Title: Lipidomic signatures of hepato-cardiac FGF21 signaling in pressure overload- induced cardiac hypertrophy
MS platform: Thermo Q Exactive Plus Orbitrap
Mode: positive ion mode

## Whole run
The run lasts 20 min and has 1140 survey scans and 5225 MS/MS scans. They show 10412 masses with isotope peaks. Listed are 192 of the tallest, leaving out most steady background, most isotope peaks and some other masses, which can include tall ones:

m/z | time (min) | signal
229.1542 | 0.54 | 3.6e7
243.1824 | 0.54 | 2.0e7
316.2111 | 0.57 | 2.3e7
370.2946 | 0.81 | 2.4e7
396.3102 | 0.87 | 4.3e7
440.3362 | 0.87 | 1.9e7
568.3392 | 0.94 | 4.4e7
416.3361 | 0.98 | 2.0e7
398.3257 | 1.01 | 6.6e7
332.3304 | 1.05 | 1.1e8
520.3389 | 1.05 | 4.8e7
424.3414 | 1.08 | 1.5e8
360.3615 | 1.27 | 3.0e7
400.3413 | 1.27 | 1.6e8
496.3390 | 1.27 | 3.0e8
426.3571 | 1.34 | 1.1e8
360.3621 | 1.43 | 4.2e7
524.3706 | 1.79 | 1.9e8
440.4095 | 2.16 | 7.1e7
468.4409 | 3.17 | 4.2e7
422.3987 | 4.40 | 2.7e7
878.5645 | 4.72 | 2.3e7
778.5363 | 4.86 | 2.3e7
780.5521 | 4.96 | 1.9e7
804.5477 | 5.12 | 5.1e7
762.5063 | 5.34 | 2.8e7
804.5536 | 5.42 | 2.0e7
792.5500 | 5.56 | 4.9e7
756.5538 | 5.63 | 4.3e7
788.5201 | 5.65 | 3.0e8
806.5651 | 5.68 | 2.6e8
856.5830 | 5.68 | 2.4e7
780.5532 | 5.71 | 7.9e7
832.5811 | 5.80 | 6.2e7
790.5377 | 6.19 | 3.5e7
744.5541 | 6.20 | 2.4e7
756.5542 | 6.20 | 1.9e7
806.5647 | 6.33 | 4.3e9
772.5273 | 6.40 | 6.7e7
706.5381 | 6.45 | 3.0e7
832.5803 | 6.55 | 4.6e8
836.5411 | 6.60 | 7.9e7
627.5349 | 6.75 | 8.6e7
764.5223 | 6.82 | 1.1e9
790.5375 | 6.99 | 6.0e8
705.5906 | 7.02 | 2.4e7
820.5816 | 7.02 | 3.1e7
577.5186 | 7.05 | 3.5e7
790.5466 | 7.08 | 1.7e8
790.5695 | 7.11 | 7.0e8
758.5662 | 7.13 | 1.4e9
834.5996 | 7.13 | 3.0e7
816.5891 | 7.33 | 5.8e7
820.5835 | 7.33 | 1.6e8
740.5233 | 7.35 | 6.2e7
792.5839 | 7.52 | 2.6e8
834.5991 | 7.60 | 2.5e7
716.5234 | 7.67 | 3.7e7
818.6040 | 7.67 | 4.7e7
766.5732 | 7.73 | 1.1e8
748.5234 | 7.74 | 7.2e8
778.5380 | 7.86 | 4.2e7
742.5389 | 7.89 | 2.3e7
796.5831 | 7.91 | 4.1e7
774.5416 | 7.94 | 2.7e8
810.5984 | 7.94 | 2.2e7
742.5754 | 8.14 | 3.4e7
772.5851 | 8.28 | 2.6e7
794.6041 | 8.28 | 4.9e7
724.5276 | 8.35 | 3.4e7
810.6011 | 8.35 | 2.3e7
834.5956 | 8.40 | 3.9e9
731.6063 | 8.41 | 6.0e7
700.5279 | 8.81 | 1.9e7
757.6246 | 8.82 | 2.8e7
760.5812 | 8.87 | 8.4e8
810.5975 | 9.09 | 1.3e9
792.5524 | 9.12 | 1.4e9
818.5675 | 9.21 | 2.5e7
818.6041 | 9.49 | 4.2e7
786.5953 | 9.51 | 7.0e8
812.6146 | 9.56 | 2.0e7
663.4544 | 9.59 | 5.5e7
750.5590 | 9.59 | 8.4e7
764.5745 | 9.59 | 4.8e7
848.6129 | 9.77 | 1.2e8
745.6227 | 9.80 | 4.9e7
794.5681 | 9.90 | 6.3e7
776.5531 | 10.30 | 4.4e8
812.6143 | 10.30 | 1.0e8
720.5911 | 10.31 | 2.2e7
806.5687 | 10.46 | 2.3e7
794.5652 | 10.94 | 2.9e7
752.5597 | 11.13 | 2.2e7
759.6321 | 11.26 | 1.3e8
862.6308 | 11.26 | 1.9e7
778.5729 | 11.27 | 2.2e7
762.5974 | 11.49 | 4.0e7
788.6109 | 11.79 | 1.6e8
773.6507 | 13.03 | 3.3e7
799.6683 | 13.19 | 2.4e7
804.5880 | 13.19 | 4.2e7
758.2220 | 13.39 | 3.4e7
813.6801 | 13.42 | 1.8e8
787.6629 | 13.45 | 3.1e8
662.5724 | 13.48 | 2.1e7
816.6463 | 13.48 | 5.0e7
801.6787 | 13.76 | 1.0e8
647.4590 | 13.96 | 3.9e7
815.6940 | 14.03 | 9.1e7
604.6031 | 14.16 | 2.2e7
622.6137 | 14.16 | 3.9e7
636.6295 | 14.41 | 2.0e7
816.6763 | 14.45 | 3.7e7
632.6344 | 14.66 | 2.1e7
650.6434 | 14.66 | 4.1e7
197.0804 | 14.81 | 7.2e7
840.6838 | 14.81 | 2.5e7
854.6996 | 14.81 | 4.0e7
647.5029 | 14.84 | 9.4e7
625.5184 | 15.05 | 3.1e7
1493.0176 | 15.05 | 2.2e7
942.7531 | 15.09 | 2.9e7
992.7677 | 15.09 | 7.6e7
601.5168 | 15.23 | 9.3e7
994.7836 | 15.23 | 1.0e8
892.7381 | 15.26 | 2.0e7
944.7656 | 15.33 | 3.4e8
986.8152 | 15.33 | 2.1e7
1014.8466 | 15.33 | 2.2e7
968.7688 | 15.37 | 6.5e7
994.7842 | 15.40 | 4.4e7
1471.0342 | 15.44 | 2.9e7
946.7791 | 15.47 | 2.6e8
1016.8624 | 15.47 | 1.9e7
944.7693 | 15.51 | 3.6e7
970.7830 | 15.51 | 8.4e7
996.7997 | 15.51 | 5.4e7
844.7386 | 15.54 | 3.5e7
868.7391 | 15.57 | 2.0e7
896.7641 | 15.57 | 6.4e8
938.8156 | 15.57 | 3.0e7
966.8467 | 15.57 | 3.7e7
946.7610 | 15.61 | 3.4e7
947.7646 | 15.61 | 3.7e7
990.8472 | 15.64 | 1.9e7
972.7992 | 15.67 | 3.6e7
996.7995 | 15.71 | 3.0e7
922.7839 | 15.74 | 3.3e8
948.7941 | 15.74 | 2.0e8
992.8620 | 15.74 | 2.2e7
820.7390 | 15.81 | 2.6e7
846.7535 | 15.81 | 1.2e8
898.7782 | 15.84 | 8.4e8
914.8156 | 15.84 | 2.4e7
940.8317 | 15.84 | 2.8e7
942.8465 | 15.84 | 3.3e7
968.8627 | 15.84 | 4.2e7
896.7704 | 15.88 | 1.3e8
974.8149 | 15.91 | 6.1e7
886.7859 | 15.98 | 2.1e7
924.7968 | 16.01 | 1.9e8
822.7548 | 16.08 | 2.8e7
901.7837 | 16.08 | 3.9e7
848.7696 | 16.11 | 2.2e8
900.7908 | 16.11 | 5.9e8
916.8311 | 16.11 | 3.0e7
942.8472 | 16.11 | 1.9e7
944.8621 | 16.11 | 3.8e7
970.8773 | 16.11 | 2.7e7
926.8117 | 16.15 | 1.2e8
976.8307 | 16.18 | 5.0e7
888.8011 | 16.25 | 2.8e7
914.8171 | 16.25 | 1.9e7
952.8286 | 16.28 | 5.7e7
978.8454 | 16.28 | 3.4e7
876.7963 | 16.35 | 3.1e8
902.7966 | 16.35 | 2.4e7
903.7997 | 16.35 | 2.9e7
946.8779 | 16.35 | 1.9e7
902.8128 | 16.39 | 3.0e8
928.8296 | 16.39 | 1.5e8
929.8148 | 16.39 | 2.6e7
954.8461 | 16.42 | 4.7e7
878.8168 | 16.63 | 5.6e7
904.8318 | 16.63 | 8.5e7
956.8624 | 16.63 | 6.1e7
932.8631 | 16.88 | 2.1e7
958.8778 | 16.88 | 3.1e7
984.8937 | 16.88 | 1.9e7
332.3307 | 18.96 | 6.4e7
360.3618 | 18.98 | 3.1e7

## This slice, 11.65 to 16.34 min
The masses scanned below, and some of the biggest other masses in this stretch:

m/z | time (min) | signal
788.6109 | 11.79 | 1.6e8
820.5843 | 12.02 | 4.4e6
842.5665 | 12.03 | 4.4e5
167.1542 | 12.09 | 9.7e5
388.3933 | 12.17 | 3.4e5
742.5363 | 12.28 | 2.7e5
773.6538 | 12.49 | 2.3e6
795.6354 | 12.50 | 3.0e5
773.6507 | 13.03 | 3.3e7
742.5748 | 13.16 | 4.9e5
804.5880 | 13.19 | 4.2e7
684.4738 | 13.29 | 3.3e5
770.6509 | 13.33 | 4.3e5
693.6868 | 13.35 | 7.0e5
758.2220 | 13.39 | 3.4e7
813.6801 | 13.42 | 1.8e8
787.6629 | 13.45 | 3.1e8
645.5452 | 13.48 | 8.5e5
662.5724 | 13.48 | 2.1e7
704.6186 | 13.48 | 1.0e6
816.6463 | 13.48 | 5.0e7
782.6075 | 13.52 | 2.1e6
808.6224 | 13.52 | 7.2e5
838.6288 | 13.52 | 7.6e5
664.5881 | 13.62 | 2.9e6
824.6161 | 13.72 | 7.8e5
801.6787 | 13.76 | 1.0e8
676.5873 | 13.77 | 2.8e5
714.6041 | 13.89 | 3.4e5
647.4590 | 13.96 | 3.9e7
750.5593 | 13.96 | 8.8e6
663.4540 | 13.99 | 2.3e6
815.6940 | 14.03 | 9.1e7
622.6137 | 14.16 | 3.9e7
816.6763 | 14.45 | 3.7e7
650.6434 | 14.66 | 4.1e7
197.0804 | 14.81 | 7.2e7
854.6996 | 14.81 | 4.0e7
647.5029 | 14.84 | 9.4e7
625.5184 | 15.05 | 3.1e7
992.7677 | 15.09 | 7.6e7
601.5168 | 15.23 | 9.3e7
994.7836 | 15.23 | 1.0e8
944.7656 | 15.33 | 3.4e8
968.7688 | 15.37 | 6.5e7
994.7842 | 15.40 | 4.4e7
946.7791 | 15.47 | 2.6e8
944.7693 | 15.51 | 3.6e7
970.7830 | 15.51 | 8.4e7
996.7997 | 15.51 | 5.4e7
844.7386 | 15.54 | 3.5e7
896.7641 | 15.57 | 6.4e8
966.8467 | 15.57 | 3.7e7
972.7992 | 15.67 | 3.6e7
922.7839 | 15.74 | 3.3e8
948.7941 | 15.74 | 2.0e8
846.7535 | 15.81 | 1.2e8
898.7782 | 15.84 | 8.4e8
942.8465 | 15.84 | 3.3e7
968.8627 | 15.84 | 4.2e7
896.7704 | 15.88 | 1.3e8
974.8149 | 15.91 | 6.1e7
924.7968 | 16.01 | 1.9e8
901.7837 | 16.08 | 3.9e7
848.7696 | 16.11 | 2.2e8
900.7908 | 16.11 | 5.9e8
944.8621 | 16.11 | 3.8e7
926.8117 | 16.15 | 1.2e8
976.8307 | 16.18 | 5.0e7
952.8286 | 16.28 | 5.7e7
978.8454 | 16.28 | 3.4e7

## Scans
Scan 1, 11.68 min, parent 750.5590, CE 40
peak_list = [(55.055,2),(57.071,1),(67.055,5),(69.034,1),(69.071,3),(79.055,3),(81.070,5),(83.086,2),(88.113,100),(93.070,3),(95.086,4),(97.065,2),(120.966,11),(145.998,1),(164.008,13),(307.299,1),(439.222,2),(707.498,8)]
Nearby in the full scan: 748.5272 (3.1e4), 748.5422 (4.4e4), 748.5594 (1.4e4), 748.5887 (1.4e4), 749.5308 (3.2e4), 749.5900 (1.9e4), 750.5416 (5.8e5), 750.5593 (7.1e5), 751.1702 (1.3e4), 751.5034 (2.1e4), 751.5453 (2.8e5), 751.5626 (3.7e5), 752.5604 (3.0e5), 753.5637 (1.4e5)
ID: Fragments with one fitting formula: 88.113 C5H14N+, 81.070 C6H9+, 67.055 C5H7+. Formula: undetermined. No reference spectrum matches.

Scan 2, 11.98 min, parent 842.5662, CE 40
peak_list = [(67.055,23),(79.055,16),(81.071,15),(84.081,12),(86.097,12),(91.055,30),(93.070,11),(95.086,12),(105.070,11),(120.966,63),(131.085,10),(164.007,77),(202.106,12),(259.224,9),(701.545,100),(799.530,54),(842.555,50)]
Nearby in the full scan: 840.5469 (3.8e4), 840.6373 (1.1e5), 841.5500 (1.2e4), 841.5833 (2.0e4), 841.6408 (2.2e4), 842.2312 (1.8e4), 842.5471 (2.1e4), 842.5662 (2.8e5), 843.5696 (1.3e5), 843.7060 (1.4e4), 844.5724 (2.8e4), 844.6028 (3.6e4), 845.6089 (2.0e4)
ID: Likely the lipid PE 42:6 (C47H82NO8P, [M+Na]+). (p = 0.80).
Assigned peaks: 67.055 C5H7+; 79.055 C6H7+; 81.071 C6H9+; 84.081 C5H10N+; 86.097 C5H12N+; 91.055 C7H7+; 93.070 C7H9+; 95.086 C7H11+; 105.070 C8H9+; 131.085 C10H11+; 202.106 C7H17NNaO4+; 799.530 C45H77NaO8P+ loss of C2H5N

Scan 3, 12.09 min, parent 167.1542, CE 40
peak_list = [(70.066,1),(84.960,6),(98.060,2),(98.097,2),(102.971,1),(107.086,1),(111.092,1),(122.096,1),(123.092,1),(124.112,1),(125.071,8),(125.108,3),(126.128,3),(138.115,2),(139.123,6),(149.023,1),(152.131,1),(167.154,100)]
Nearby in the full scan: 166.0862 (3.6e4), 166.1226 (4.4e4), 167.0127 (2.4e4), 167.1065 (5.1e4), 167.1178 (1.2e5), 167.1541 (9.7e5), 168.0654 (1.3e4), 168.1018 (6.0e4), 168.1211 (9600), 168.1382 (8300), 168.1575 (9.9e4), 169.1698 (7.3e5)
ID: The ion is C10H19N2+. (p = 0.99).
Assigned peaks: 70.066 C4H8N+ loss of C6H11N; 98.097 C6H12N+ loss of C4H7N; 107.086 C8H11+ loss of C2H8N2; 111.092 C6H11N2+ loss of C4H8; 122.096 C8H12N+ loss of C2H7N; 123.092 C7H11N2+ loss of C3H8; 124.112 C8H14N+ loss of C2H5N; 125.108 C7H13N2+ loss of C3H6; 126.128 C8H16N+ loss of C2H3N; 139.123 C8H15N2+ loss of C2H4; 167.154 C10H19N2+ precursor

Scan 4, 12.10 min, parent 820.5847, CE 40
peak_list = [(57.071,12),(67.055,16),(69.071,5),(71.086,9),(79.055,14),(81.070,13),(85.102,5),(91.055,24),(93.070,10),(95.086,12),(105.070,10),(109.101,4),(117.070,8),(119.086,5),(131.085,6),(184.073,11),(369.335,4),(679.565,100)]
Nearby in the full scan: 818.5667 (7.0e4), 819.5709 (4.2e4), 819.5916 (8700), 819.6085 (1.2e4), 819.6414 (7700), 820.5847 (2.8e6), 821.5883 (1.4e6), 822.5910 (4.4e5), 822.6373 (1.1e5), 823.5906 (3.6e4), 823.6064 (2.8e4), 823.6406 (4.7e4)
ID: Elutes with scan 2, and together they fit one molecule, C47H82NO8P, as [M+Na]+ there and [M+H]+ here. The ion is then C47H83NO8P+.
Assigned peaks: 57.071 C4H9+; 67.055 C5H7+; 69.071 C5H9+; 71.086 C5H11+; 79.055 C6H7+; 81.070 C6H9+; 85.102 C6H13+; 91.055 C7H7+; 93.070 C7H9+; 95.086 C7H11+; 105.070 C8H9+; 117.070 C9H9+; 119.086 C9H11+; 131.085 C10H11+; 184.073 C5H15NO4P+

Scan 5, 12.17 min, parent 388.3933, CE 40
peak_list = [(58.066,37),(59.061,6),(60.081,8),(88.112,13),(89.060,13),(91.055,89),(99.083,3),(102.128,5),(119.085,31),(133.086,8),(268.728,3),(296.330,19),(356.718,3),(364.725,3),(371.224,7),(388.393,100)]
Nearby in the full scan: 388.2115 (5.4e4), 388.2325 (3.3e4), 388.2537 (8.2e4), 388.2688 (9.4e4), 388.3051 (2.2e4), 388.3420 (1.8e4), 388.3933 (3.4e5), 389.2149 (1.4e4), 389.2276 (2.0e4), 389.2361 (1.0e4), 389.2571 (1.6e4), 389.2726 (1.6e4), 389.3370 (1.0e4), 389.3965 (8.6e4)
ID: Likely N-Benzyldimethylstearyl ammonium, CCCCCCCCCCCCCCCCCC[N+](C)(C)Cc1ccccc1 or a close isomer (C27H50N, [M]+). (p = 0.80).
Assigned peaks: 58.066 C3H8N+; 60.081 C3H10N+; 88.112 C5H14N+; 91.055 C7H7+; 102.128 C6H16N+; 119.085 C9H11+; 388.393 C27H50N+ precursor

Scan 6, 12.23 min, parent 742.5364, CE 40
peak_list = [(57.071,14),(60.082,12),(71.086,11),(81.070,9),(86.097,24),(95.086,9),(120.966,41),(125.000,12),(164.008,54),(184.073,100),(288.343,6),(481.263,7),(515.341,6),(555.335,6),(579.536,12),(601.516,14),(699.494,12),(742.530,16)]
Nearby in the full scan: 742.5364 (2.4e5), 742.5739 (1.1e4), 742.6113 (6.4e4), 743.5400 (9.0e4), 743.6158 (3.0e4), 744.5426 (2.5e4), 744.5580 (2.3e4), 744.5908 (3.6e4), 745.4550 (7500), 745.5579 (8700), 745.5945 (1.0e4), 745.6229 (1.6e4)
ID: Tentative composition C39H78NNaO8P+. This ion alone may not settle the call. (p = 0.75).
Assigned peaks: 57.071 C4H9+; 60.082 C3H10N+; 71.086 C5H11+; 81.070 C6H9+; 86.097 C5H12N+; 95.086 C7H11+; 164.008 C2H8NNaO4P+; 601.516 C37H70NaO4+; 699.494 C37H73NaO8P+ loss of C2H5N; 742.530 C39H78NNaO8P+ precursor

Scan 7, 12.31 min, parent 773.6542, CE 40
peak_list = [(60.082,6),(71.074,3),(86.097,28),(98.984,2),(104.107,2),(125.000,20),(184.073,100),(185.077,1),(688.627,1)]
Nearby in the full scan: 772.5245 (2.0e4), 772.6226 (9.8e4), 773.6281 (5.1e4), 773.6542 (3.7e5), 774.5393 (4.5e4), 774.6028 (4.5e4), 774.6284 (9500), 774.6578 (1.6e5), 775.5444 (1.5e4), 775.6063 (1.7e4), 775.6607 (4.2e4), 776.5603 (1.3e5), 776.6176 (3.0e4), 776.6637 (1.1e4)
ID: sphingomyelin; SM 39:1;O2; C44H89N2O6P; [M+H]+.
Assigned peaks: 60.082 C3H10N+; 86.097 C5H12N+; 125.000 C2H6O4P+; 184.073 C5H15NO4P+

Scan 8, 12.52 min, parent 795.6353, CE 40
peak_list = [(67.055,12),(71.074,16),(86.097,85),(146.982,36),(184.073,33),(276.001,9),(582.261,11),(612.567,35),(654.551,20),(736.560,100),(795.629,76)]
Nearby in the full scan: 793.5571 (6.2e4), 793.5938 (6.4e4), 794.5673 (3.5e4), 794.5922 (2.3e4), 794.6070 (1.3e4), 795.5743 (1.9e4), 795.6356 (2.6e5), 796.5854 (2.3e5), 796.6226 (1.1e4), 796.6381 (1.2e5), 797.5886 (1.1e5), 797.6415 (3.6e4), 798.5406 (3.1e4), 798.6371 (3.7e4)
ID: This mass peaks at the same time as that of scan 7, and the two masses fit one molecule, C44H89N2O6P, as [M+H]+ there and [M+Na]+ here. From this scan alone: Fragments with one fitting formula: 86.097 C5H12N+, 67.055 C5H7+. Formula: undetermined. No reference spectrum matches.

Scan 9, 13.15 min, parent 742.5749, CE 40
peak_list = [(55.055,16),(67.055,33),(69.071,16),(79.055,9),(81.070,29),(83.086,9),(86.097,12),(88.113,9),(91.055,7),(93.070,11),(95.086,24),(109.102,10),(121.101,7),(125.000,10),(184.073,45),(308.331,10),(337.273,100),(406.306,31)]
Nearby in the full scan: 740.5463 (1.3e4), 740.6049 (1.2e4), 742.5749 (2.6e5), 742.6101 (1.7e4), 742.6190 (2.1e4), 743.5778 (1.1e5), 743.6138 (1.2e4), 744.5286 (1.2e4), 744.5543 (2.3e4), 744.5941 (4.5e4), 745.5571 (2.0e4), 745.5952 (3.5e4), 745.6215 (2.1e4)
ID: The ion is C42H81NO7P+. (p = 0.94).
Assigned peaks: 55.055 C4H7+; 67.055 C5H7+; 69.071 C5H9+; 79.055 C6H7+; 81.070 C6H9+; 83.086 C6H11+; 86.097 C5H12N+; 88.113 C5H14N+; 91.055 C7H7+; 93.070 C7H9+; 95.086 C7H11+; 109.102 C8H13+; 121.101 C9H13+; 125.000 C2H6O4P+; 184.073 C5H15NO4P+; 308.331 C21H42N+

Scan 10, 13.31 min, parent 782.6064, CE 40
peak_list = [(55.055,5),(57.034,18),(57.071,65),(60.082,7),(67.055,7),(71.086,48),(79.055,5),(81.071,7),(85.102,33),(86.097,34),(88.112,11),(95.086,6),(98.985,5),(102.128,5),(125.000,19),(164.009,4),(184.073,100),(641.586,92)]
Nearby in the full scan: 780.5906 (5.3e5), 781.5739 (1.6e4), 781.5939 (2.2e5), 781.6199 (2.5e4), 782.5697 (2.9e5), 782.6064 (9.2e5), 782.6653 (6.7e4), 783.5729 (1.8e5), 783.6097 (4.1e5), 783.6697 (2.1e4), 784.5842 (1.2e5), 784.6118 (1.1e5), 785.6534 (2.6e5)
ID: The ion is best explained as C45H85NO7P+.
Assigned peaks: 55.055 C4H7+; 57.034 C3H5O+; 57.071 C4H9+; 60.082 C3H10N+; 67.055 C5H7+; 71.086 C5H11+; 79.055 C6H7+; 81.071 C6H9+; 85.102 C6H13+; 86.097 C5H12N+; 88.112 C5H14N+; 95.086 C7H11+; 98.985 H4O4P+; 102.128 C6H16N+; 125.000 C2H6O4P+; 184.073 C5H15NO4P+; 641.586 C43H77O3+

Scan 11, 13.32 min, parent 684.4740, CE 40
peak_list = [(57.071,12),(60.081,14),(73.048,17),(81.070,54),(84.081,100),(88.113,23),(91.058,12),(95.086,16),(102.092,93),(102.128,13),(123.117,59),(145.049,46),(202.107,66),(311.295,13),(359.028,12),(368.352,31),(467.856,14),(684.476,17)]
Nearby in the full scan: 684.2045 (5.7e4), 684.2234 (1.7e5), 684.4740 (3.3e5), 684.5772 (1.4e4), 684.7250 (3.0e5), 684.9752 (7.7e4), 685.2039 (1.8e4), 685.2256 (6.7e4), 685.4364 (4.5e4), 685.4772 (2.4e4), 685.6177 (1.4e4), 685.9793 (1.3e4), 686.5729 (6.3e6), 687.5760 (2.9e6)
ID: Fragments with one fitting formula: 123.117 C9H15+, 102.128 C6H16N+, 95.086 C7H11+, 88.113 C5H14N+, 84.081 C5H10N+, 81.070 C6H9+, 60.081 C3H10N+, 57.071 C4H9+. Commonly read as 84.081 (lysine or pipecolate immonium), though other structures fit. Formula: undetermined. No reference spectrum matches. The spectrum may be mixed.

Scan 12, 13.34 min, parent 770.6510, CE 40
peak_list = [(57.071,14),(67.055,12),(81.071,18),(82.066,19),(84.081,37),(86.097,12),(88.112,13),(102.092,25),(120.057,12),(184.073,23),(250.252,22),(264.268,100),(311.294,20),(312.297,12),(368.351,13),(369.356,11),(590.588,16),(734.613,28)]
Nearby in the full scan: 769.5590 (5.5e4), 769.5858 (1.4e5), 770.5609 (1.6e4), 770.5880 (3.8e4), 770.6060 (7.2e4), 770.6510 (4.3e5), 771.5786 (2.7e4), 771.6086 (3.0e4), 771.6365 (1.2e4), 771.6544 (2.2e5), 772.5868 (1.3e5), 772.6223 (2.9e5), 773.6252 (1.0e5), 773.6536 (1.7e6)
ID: Lipid: HexCer 18:1;O2/21:0 (C45H87NO8, [M+H]+). Double-bond positions are not determined.
Assigned peaks: 57.071 C4H9+; 67.055 C5H7+; 81.071 C6H9+; 82.066 C5H8N+; 84.081 C5H10N+; 88.112 C5H14N+; 102.092 C5H12NO+; 120.057 C8H8O+•; 250.252 C17H32N+; 264.268 C18H34N+; 311.294 C20H39O2+; 368.351 C23H46NO2+; 590.588 C39H76NO2+

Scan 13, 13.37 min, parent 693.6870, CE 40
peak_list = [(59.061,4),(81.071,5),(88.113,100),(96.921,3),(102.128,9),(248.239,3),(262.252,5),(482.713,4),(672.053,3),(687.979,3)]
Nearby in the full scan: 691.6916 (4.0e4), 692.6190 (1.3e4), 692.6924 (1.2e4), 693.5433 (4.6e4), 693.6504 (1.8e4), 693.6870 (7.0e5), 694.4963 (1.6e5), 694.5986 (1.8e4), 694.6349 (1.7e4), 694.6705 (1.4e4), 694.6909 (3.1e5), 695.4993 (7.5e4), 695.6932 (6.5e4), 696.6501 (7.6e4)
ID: Best formula C44H88N2O3 as [M+H]+; not identified further.
Assigned peaks: 81.071 C6H9+; 88.113 C5H14N+; 102.128 C6H16N+; 262.252 C18H32N+

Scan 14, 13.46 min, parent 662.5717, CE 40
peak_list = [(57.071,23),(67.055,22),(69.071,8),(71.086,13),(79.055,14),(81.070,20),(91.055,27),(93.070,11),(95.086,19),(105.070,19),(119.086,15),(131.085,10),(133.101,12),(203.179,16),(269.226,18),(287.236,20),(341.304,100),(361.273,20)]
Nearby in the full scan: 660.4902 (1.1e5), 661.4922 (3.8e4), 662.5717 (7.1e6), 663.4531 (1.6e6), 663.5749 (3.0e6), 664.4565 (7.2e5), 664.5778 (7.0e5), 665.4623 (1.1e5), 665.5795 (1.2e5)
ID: diacylglycerol; DG 18:0_20:4; C41H72O5; [M+NH4]+.
Assigned peaks: 57.071 C4H9+; 67.055 C5H7+; 69.071 C5H9+; 71.086 C5H11+; 79.055 C6H7+; 81.070 C6H9+; 91.055 C7H7+; 93.070 C7H9+; 95.086 C7H11+; 105.070 C8H9+; 119.086 C9H11+; 131.085 C10H11+; 133.101 C10H13+; 203.179 C15H23+; 287.236 C20H31O+; 341.304 C21H41O3+; 361.273 C23H37O3+

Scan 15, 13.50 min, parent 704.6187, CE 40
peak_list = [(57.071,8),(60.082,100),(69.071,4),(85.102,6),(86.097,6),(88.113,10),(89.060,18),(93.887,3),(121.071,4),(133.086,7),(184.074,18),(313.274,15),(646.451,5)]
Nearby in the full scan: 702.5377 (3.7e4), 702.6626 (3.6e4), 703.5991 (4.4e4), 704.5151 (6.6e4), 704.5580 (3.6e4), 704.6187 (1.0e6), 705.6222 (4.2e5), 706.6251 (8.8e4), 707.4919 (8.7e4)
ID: Formula only (level 4): ion C44H82NO5+; adduct uncertain.
Assigned peaks: 57.071 C4H9+; 85.102 C6H13+; 313.274 C19H37O3+

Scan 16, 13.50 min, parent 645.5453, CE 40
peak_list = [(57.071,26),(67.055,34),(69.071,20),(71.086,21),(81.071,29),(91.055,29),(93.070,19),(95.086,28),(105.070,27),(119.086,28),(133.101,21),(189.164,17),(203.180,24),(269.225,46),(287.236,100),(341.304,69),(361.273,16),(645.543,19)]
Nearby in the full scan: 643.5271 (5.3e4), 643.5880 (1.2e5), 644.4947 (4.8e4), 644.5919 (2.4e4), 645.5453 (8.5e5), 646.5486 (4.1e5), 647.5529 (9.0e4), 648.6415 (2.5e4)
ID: Comes out with scan 14, and the two masses fit one molecule, C41H72O5, as [M+NH4]+ there and [M+H]+ here. So this ion is probably C41H73O5+.
Assigned peaks: 57.071 C4H9+; 67.055 C5H7+; 69.071 C5H9+; 71.086 C5H11+; 81.071 C6H9+; 91.055 C7H7+; 93.070 C7H9+; 95.086 C7H11+; 105.070 C8H9+; 119.086 C9H11+; 133.101 C10H13+; 189.164 C14H21+; 203.180 C15H23+; 287.236 C20H31O+; 341.304 C21H41O3+; 361.273 C23H37O3+; 645.543 C41H73O5+ precursor

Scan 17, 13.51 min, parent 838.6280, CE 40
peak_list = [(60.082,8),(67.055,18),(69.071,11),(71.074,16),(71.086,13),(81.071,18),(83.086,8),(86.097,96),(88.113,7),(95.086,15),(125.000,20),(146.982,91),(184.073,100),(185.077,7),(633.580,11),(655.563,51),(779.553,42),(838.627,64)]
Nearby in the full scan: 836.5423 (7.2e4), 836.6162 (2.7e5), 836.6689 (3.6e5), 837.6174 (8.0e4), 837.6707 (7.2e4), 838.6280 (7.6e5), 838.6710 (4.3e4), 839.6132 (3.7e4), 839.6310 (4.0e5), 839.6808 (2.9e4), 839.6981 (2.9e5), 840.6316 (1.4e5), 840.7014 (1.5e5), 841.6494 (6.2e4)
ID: The ion is C46H90NNaO8P+. This ion alone may not settle the call. (p = 0.97).
Assigned peaks: 60.082 C3H10N+; 67.055 C5H7+; 69.071 C5H9+; 71.086 C5H11+; 81.071 C6H9+; 83.086 C6H11+; 86.097 C5H12N+; 88.113 C5H14N+; 95.086 C7H11+; 146.982 C2H5NaO4P+; 633.580 C39H78NaO4+; 838.627 C46H90NNaO8P+ precursor

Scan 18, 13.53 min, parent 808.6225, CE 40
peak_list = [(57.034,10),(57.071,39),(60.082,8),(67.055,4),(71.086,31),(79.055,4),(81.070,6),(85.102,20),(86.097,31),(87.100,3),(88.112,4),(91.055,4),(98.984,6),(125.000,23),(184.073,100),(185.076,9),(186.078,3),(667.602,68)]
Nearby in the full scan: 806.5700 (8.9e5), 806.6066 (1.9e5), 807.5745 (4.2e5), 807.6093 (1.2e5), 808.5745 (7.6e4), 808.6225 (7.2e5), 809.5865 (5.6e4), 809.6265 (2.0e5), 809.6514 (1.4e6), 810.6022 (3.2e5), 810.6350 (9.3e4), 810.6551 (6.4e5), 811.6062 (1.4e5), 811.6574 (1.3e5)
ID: Level 4: C47H87NO7P+.
Assigned peaks: 57.034 C3H5O+; 57.071 C4H9+; 60.082 C3H10N+; 71.086 C5H11+; 81.070 C6H9+; 85.102 C6H13+; 86.097 C5H12N+; 91.055 C7H7+; 98.984 H4O4P+; 125.000 C2H6O4P+; 184.073 C5H15NO4P+; 667.602 C45H79O3+

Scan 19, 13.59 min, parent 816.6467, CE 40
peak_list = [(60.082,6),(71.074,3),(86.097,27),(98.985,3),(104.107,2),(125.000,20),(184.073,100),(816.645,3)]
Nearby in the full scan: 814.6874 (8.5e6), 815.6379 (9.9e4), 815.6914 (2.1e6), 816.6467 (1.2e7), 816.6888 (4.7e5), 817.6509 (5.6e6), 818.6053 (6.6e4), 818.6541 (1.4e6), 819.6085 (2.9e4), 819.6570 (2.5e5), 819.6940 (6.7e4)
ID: Fragments are those of a phosphatidylcholine. Mass fits PC 38:1, C46H90NO8P, as [M+H]+.
Assigned peaks: 60.082 C3H10N+; 86.097 C5H12N+; 125.000 C2H6O4P+; 184.073 C5H15NO4P+; 816.645 C46H91NO8P+ precursor

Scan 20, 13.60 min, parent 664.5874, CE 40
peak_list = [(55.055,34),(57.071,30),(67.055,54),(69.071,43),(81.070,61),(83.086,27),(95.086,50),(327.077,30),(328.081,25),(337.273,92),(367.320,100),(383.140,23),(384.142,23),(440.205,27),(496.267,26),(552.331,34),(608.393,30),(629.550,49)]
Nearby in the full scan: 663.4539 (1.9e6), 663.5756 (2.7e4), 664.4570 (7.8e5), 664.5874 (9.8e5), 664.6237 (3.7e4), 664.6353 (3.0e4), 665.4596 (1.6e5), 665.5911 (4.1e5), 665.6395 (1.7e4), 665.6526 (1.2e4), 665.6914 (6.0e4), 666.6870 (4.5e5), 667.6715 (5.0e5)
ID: Lipid: DG 18:2_20:1 (C41H74O5, [M+NH4]+). Chain lengths come from the fragments; sn-positions and double-bond positions are open.
Assigned peaks: 55.055 C4H7+; 57.071 C4H9+; 67.055 C5H7+; 69.071 C5H9+; 81.070 C6H9+; 83.086 C6H11+; 95.086 C7H11+; 337.273 C21H37O3+; 367.320 C23H43O3+; 629.550 C41H73O4+ loss of H2O + NH3

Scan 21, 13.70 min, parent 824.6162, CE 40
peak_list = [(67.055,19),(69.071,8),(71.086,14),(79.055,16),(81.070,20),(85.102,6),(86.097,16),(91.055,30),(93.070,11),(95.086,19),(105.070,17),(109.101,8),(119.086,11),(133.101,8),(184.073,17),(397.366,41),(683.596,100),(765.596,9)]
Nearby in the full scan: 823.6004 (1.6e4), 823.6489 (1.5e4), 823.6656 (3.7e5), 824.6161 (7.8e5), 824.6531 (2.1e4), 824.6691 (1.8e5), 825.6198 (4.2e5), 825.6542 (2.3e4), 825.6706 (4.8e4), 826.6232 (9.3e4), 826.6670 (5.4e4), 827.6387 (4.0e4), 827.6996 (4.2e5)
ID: The ion is C47H87NO8P+. (p = 0.98). Class: Glycerophospholipids.
Assigned peaks: 67.055 C5H7+; 69.071 C5H9+; 71.086 C5H11+; 79.055 C6H7+; 81.070 C6H9+; 85.102 C6H13+; 86.097 C5H12N+; 91.055 C7H7+; 93.070 C7H9+; 95.086 C7H11+; 105.070 C8H9+; 109.101 C8H13+; 119.086 C9H11+; 133.101 C10H13+; 184.073 C5H15NO4P+; 683.596 C45H79O4+

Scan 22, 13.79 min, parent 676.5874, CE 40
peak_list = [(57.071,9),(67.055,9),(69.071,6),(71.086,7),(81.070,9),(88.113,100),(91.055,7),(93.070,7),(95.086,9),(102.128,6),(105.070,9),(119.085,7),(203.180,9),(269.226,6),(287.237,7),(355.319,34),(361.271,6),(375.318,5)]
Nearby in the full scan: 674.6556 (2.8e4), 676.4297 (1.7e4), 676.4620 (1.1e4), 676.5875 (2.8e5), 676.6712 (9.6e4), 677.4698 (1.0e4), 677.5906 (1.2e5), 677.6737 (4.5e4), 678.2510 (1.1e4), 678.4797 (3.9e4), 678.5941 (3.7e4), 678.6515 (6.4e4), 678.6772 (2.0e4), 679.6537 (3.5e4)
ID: The ion is C42H78NO5+. (p = 0.98).
Assigned peaks: 57.071 C4H9+; 67.055 C5H7+; 69.071 C5H9+; 71.086 C5H11+; 81.070 C6H9+; 91.055 C7H7+; 93.070 C7H9+; 95.086 C7H11+; 105.070 C8H9+; 119.085 C9H11+; 203.180 C15H23+; 287.237 C20H31O+

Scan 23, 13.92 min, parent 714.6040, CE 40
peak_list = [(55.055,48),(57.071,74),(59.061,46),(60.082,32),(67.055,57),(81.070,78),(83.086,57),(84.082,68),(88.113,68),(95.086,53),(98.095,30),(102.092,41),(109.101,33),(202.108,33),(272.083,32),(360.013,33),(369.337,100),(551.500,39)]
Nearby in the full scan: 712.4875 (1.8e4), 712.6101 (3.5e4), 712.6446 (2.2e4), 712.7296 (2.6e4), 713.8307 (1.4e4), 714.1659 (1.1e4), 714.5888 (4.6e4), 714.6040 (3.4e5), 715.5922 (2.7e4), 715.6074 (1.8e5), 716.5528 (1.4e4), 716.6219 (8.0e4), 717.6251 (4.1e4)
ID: Tentative composition C45H80NO5+. (p = 0.56).
Assigned peaks: 55.055 C4H7+; 57.071 C4H9+; 67.055 C5H7+; 81.070 C6H9+; 83.086 C6H11+; 95.086 C7H11+; 109.101 C8H13+; 202.108 C9H16NO4+; 369.337 C23H45O3+

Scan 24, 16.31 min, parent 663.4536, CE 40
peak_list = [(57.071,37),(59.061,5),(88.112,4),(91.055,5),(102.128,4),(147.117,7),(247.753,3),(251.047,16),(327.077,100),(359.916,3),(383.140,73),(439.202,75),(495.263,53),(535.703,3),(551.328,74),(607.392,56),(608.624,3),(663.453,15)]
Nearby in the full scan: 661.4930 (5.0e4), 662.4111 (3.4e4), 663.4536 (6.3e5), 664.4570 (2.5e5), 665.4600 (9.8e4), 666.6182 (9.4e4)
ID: Precursor loses C4H8 to 607.392. Fragments with one fitting formula: 147.117 C11H15+, 59.061 C2H7N2+, 57.071 C4H9+. Formula: undetermined. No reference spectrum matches.

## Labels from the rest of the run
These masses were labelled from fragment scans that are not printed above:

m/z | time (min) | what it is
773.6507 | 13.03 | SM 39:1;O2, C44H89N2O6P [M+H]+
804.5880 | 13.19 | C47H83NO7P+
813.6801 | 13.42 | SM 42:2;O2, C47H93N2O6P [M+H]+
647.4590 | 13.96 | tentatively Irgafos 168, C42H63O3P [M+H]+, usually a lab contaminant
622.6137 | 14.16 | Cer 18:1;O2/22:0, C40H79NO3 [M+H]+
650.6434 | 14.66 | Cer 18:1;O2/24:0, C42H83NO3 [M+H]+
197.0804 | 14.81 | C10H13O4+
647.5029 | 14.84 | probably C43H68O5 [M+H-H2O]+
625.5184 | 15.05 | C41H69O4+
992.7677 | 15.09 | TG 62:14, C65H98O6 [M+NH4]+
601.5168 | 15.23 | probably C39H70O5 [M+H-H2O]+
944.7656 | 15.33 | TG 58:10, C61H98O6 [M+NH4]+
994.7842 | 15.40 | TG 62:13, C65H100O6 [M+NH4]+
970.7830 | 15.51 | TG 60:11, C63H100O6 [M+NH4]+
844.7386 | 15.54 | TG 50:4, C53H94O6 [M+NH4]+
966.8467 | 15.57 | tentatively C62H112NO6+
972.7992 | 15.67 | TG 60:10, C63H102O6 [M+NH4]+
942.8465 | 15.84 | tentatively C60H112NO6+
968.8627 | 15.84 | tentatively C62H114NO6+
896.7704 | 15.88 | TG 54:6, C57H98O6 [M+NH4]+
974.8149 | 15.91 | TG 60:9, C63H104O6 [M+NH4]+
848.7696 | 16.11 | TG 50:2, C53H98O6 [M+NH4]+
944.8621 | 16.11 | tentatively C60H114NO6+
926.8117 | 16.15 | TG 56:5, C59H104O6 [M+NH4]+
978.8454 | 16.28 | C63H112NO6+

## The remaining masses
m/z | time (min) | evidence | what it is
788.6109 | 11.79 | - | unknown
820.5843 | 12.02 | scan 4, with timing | probably [M+H]+ of the molecule that gives 842.5665 (likely PE 42:6)
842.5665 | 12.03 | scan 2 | likely PE 42:6, C47H82NO8P [M+Na]+
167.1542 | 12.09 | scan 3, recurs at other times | C10H19N2+ (perhaps background, or a peak's tail)
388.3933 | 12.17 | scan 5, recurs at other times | likely N-Benzyldimethylstearyl ammonium or an isomer, C27H50N [M]+, usually a lab contaminant (perhaps background, or a peak's tail)
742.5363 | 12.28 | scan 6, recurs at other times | tentatively C39H78NNaO8P+ (perhaps background, or a peak's tail)
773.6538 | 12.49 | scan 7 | SM 39:1;O2, C44H89N2O6P [M+H]+
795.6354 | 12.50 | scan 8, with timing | probably [M+Na]+ of the molecule that gives 773.6538 (SM 39:1;O2)
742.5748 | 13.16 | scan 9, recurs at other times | C42H81NO7P+ (perhaps background, or a peak's tail)
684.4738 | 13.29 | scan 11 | unknown
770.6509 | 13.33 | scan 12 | HexCer 18:1;O2/21:0, C45H87NO8 [M+H]+
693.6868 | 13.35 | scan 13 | probably C44H88N2O3 [M+H]+
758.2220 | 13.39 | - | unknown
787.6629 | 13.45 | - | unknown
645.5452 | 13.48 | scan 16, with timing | probably [M+H]+ of the molecule that gives 662.5724 (DG 18:0_20:4)
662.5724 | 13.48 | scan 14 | DG 18:0_20:4, C41H72O5 [M+NH4]+
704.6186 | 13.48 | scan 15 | C44H82NO5+
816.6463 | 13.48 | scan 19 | PC 38:1, C46H90NO8P [M+H]+
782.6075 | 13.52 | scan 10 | C45H85NO7P+
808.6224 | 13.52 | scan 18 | C47H87NO7P+
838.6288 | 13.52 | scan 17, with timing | probably [M+Na]+ of the molecule that gives 816.6463 (PC 38:1)
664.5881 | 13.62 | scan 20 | DG 18:2_20:1, C41H74O5 [M+NH4]+
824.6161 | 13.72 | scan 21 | C47H87NO8P+
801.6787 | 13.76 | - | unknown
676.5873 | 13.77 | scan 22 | C42H78NO5+
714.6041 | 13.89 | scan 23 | tentatively C45H80NO5+
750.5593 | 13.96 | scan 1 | unknown
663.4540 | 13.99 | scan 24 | unknown
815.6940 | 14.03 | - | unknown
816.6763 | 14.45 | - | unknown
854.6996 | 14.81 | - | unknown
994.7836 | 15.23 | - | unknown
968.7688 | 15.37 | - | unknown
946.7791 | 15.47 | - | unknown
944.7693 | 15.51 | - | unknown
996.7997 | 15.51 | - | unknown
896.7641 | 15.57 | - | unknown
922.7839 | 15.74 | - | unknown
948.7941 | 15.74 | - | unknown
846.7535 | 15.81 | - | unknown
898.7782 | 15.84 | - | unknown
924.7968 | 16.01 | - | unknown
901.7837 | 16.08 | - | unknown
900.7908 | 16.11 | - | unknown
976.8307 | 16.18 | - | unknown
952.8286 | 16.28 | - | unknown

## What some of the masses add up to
- At 12.03 min, 2 masses probably come from one molecule, likely PE 42:6 (C47H82NO8P): 842.5665 [M+Na]+ and 820.5843 [M+H]+.
- At 12.49 min, 2 masses probably come from one molecule, SM 39:1;O2 (C44H89N2O6P): 773.6538 [M+H]+ and 795.6354 [M+Na]+.
- At 13.48 min, 2 masses probably come from one molecule, PC 38:1 (C46H90NO8P): 816.6463 [M+H]+ and 838.6288 [M+Na]+.
- At 13.48 min, 2 masses probably come from one molecule, DG 18:0_20:4 (C41H72O5): 662.5724 [M+NH4]+ and 645.5452 [M+H]+.